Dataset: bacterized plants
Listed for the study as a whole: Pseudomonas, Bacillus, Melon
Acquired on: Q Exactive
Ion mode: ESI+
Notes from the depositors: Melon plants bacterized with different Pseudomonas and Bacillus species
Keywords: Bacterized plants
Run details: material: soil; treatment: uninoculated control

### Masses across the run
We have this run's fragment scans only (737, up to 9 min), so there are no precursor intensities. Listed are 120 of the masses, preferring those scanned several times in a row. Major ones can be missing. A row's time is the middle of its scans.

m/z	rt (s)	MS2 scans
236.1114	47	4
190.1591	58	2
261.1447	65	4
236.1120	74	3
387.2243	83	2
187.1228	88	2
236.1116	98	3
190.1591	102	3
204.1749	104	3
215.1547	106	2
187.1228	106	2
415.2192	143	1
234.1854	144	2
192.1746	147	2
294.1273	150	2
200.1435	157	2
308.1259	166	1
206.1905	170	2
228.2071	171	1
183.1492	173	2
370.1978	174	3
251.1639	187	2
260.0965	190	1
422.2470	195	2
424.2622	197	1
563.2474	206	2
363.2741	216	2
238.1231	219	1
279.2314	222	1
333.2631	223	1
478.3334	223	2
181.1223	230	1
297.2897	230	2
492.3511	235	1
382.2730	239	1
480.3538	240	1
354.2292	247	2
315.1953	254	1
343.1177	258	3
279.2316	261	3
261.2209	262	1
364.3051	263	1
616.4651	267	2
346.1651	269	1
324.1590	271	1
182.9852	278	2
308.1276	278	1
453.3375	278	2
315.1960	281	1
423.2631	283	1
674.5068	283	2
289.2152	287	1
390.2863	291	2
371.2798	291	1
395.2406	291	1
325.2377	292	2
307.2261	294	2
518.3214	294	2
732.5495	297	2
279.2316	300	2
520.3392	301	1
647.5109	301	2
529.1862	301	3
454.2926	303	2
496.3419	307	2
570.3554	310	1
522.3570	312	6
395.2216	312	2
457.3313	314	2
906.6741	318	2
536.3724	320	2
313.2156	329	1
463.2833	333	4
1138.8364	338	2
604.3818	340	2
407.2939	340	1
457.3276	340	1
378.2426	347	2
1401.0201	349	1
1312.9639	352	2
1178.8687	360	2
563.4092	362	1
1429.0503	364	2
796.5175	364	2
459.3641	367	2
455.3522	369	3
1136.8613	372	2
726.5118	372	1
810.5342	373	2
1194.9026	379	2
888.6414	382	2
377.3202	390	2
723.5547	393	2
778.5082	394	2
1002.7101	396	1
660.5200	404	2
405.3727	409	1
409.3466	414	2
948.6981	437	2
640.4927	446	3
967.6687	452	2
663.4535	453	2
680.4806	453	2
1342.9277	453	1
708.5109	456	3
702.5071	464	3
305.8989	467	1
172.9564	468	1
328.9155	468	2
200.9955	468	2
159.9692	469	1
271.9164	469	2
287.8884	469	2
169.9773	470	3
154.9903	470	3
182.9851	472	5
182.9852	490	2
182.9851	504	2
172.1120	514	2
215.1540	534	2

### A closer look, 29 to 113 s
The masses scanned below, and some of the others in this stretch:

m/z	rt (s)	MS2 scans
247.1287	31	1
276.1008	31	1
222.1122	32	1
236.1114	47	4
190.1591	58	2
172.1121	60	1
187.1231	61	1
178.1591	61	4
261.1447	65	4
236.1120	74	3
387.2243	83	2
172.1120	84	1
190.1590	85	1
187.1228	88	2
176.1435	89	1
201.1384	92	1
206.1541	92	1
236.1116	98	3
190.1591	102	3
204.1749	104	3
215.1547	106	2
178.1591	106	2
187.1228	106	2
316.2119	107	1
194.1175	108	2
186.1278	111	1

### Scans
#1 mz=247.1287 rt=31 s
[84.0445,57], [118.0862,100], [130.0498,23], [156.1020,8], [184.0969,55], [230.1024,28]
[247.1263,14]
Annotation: [M+H]+ of C10H18N2O5, probably gamma-glutamylvaline, CC(C)C(NC(=O)CCC(N)C(=O)O)C(=O)O. Likely class: Carboxylic acids and derivatives.
Peaks:
m/z 247.1263 C10H19N2O5+ precursor
m/z 230.1024 C10H16NO5+ (NH3 lost)
m/z 184.0969 C9H14NO3+ (CH5NO2 lost)
m/z 156.1020 C8H14NO2+ (C2H5NO3 lost)
m/z 130.0498 C5H8NO3+ (piece *C(=O)CCC(N)C(=O)O)
m/z 118.0862 C5H12NO2+ (piece *NC(C(=O)O)C(C)C)
m/z 84.0445 C4H6NO+
Candidates for C10H18N2O5 [M+H]+, with the chance of each:
gamma-glutamylvaline, CC(C)C(NC(=O)CCC(N)C(=O)O)C(=O)O: 0.72
2-amino-5-[[(1S)-1-carboxybutyl]amino]-5-oxopentanoic acid, CCCC(NC(=O)CCC(N)C(=O)O)C(=O)O: 0.08
not listed: 0.20

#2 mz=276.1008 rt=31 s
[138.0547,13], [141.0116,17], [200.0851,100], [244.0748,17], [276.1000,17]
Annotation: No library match. Ranked ion formulas (unconfirmed): C10H18N3O4S+, score 0.63. If right, neutral C10H17N3O4S, [M+H]+. Assuming C10H18N3O4S+: peaks explained: 244.0748 C9H14N3O3S+, 200.0851 C8H14N3OS+, 141.0116 C5H5N2OS+, 138.0547 C7H8NO2+. Precursor loses CH4O to 244.0748.

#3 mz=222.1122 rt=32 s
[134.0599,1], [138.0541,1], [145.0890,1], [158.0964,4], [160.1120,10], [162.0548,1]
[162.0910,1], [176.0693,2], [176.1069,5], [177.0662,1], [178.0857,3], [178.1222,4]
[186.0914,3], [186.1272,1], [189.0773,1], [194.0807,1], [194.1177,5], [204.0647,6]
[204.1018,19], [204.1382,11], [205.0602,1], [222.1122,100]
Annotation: Composition C12H16NO3+; not identified further.
Peaks:
m/z 222.1122 C12H16NO3+ precursor
m/z 204.1018 C12H14NO2+ (H2O lost)
m/z 194.1177 C11H16NO2+ (CO lost)
m/z 194.0807 C10H12NO3+ (C2H4 lost)
m/z 186.0914 C12H12NO+ (2 H2O lost)
m/z 178.1222 C11H16NO+ (CO2 lost)
m/z 178.0857 C10H12NO2+ (C2H4O lost)
m/z 176.1069 C11H14NO+ (CH2O2 lost)
m/z 162.0910 C10H12NO+ (C2H4O2 lost)
m/z 162.0548 C9H8NO2+ (C3H8O lost)
m/z 160.1120 C11H14N+ (CH2O3 lost)
m/z 158.0964 C11H12N+ (CH2O2 + H2O lost)
m/z 138.0541 C7H8NO2+ (C5H8O lost)
m/z 134.0599 C8H8NO+ (C4H8O2 lost)

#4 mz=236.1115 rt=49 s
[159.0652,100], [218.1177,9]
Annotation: [M+NH4]+ of C9H14O6, probably triacetin, CC(=O)OCC(COC(C)=O)OC(C)=O.
Peaks:
m/z 159.0652 C7H11O4+ (C2H7NO2 lost)
Candidates for C9H14O6 [M+NH4]+, with the chance of each:
triacetin, CC(=O)OCC(COC(C)=O)OC(C)=O: 0.82
1,1-diacetyloxypropan-2-yl acetate, CC(=O)OC(C)C(OC(C)=O)OC(C)=O: 0.04
not listed: 0.14

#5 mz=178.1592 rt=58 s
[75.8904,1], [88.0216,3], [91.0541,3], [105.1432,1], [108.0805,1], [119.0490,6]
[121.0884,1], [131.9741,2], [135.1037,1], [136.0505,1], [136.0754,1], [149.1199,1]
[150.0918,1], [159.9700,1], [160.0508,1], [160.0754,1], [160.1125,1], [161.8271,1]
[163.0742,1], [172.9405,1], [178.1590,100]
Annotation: Tentative composition C12H20N+.

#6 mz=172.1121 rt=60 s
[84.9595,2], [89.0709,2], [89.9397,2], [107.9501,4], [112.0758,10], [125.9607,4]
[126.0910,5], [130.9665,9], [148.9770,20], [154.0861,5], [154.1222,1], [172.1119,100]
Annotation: Reads as inorganic or metal-containing ion.

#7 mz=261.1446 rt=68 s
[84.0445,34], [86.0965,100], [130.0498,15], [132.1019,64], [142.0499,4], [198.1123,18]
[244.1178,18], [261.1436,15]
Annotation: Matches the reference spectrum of gamma-Glutamylleucine. Formula C11H20N2O5, ion [M+H]+, structure CC(C)CC(N=C(O)CCC(N)C(=O)O)C(=O)O. Isomers are not excluded. Compound class: Organic acids and derivatives > Carboxylic acids and derivatives.
Peaks:
m/z 261.1436 C11H21N2O5+ precursor
m/z 244.1178 C11H18NO5+ (NH3 lost)
m/z 198.1123 C10H16NO3+ (CH5NO2 lost)
m/z 142.0499 C6H8NO3+
m/z 132.1019 C6H14NO2+
m/z 130.0498 C5H8NO3+
m/z 86.0965 C5H12N+
m/z 84.0445 C4H6NO+

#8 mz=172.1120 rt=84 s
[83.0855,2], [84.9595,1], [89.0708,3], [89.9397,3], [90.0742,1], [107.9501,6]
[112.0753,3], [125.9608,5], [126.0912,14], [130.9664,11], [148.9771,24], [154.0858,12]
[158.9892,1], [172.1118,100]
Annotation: Reads as inorganic or metal-containing ion.

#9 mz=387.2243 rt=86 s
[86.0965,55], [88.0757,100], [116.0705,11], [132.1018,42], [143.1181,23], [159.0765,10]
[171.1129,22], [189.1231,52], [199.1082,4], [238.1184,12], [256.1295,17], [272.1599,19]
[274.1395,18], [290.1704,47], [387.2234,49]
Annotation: Tentative composition C17H31N4O6+.
Peaks:
m/z 387.2234 C17H31N4O6+ precursor
m/z 290.1704 C12H24N3O5+ (C5H7NO lost)
m/z 274.1395 C11H20N3O5+
m/z 272.1599 C12H22N3O4+
m/z 256.1295 C11H18N3O4+
m/z 238.1184 C11H16N3O3+
m/z 199.1082 C9H15N2O3+
m/z 189.1231 C8H17N2O3+
m/z 171.1129 C8H15N2O2+
m/z 159.0765 C6H11N2O3+
m/z 143.1181 C7H15N2O+
m/z 132.1018 C6H14NO2+
m/z 116.0705 C5H10NO2+
m/z 88.0757 C4H10NO+
m/z 86.0965 C5H12N+
Candidates for C17H30N4O6 [M+H]+, with the chance of each:
CCC(C)C(NC(=O)CNC(=O)C(NC(=O)C1CCCN1)C(C)O)C(=O)O (in silico): 0.06
CC(C)CC(NC(=O)CNC(=O)C(NC(=O)C1CCCN1)C(C)O)C(=O)O (in silico): 0.05
not listed: 0.89

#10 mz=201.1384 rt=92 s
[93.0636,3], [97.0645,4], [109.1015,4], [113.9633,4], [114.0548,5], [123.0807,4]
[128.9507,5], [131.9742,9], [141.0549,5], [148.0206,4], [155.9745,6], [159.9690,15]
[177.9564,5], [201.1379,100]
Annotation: Tentative composition C13H17N2+. This ion alone may not settle the call.

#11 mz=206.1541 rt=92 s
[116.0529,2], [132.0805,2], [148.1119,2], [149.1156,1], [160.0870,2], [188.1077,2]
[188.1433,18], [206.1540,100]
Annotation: Ion C13H20NO+, likely [M+H]+ of C13H19NO; structure open.
Peaks:
m/z 206.1540 C13H20NO+ precursor
m/z 188.1433 C13H18N+ (H2O lost)
m/z 148.1119 C10H14N+ (C3H6O lost)
m/z 132.0805 C9H10N+ (C4H10O lost)

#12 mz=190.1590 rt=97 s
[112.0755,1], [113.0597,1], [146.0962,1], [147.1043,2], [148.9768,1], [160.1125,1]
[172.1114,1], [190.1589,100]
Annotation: Composition C13H20N+; not identified further.
Peaks:
m/z 190.1589 C13H20N+ precursor
m/z 160.1125 C11H14N+ (C2H6 lost)
m/z 147.1043 C10H13N+•
m/z 146.0962 C10H12N+ (C3H8 lost)

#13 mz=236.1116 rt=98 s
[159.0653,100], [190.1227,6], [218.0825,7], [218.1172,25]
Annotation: [M+NH4]+ of C9H14O6, probably triacetin, CC(=O)OCC(COC(C)=O)OC(C)=O.
Peaks:
m/z 159.0653 C7H11O4+ (C2H7NO2 lost)
Candidates for C9H14O6 [M+NH4]+, with the chance of each:
triacetin, CC(=O)OCC(COC(C)=O)OC(C)=O: 0.82
1,1-diacetyloxypropan-2-yl acetate, CC(=O)OC(C)C(OC(C)=O)OC(C)=O: 0.04
not listed: 0.14

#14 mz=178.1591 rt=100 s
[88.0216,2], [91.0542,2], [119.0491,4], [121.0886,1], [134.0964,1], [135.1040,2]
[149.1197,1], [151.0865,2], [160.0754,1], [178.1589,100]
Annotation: Tentative composition C12H20N+.

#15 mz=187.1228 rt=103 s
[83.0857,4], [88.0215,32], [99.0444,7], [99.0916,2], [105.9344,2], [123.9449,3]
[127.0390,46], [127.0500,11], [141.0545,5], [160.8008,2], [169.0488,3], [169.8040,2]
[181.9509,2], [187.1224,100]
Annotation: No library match. No formula scored well.

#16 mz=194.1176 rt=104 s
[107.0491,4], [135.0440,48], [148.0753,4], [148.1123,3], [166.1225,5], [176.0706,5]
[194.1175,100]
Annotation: Ion C11H16NO2+, likely [M+H]+ of C11H15NO2; structure open.
Peaks:
m/z 194.1175 C11H16NO2+ precursor
m/z 166.1225 C10H16NO+ (CO lost)
m/z 148.1123 C10H14N+ (CH2O2 lost)
m/z 148.0753 C9H10NO+ (C2H6O lost)
m/z 135.0440 C8H7O2+ (C3H9N lost)
m/z 107.0491 C7H7O+ (C4H9NO lost)
Candidates for C11H15NO2 [M+H]+, with the chance of each:
2-phenyl-2-(propylamino)acetic acid, CCCNC(C(=O)O)c1ccccc1: 0.13
2-phenyl-2-(trimethylazaniumyl)acetate, C[N+](C)(C)C(C(=O)[O-])c1ccccc1: 0.07
not listed: 0.80

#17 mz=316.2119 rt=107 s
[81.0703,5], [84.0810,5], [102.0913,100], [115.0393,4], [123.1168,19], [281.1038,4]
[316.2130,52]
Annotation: Ion C16H30NO5+, likely [M+H]+ of C16H29NO5; structure open. Likely class: Fatty Acyls.
Peaks:
m/z 316.2130 C16H30NO5+ precursor
m/z 123.1168 C9H15+
m/z 115.0393 C5H7O3+
m/z 102.0913 C5H12NO+
m/z 84.0810 C5H10N+
m/z 81.0703 C6H9+
Candidates for C16H29NO5 [M+H]+, with the chance of each:
COC(=O)CCC(=O)OCCN1C(C)(C)CC(O)CC1(C)C: 0.11
CC1(C)CC(OC(=O)CCCC(=O)O)CC(C)(C)N1CCO (in silico): 0.03
COC(=O)CCC(=O)OC1CC(C)(C)N(CCO)C(C)(C)C1 (in silico): 0.03
not listed: 0.83

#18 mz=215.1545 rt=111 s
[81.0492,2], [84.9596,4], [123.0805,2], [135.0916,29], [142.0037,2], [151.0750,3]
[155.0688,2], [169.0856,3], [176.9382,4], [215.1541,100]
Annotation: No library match. Ranked ion formulas (unconfirmed): C14H19N2+, score 0.13. Small ions: 135.0916 C8H11N2+.

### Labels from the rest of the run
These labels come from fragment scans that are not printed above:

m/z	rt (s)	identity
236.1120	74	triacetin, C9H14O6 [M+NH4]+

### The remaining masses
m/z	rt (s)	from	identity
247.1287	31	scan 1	likely gamma-glutamylvaline, C10H18N2O5 [M+H]+
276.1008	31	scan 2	unassigned
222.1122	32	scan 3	C12H16NO3+
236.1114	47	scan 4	likely triacetin, C9H14O6 [M+NH4]+
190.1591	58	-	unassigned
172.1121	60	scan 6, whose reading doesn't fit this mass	unassigned
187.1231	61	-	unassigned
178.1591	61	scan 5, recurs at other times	tentatively C12H20N+ (perhaps background, or a peak's tail)
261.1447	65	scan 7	putatively gamma-Glutamylleucine or an isomer, C11H20N2O5 [M+H]+
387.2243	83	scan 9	tentatively C17H31N4O6+
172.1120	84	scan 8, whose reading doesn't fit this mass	unassigned
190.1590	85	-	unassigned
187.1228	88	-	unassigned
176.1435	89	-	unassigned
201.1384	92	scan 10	tentatively C13H17N2+
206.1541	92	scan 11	probably C13H19NO [M+H]+
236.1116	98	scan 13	likely triacetin, C9H14O6 [M+NH4]+
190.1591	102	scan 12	C13H20N+
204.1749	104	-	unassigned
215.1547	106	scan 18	unassigned
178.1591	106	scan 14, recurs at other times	tentatively C12H20N+ (perhaps background, or a peak's tail)
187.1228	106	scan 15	unassigned
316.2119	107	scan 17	probably C16H29NO5 [M+H]+
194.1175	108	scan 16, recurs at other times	probably C11H15NO2 [M+H]+ (perhaps background, or a peak's tail)
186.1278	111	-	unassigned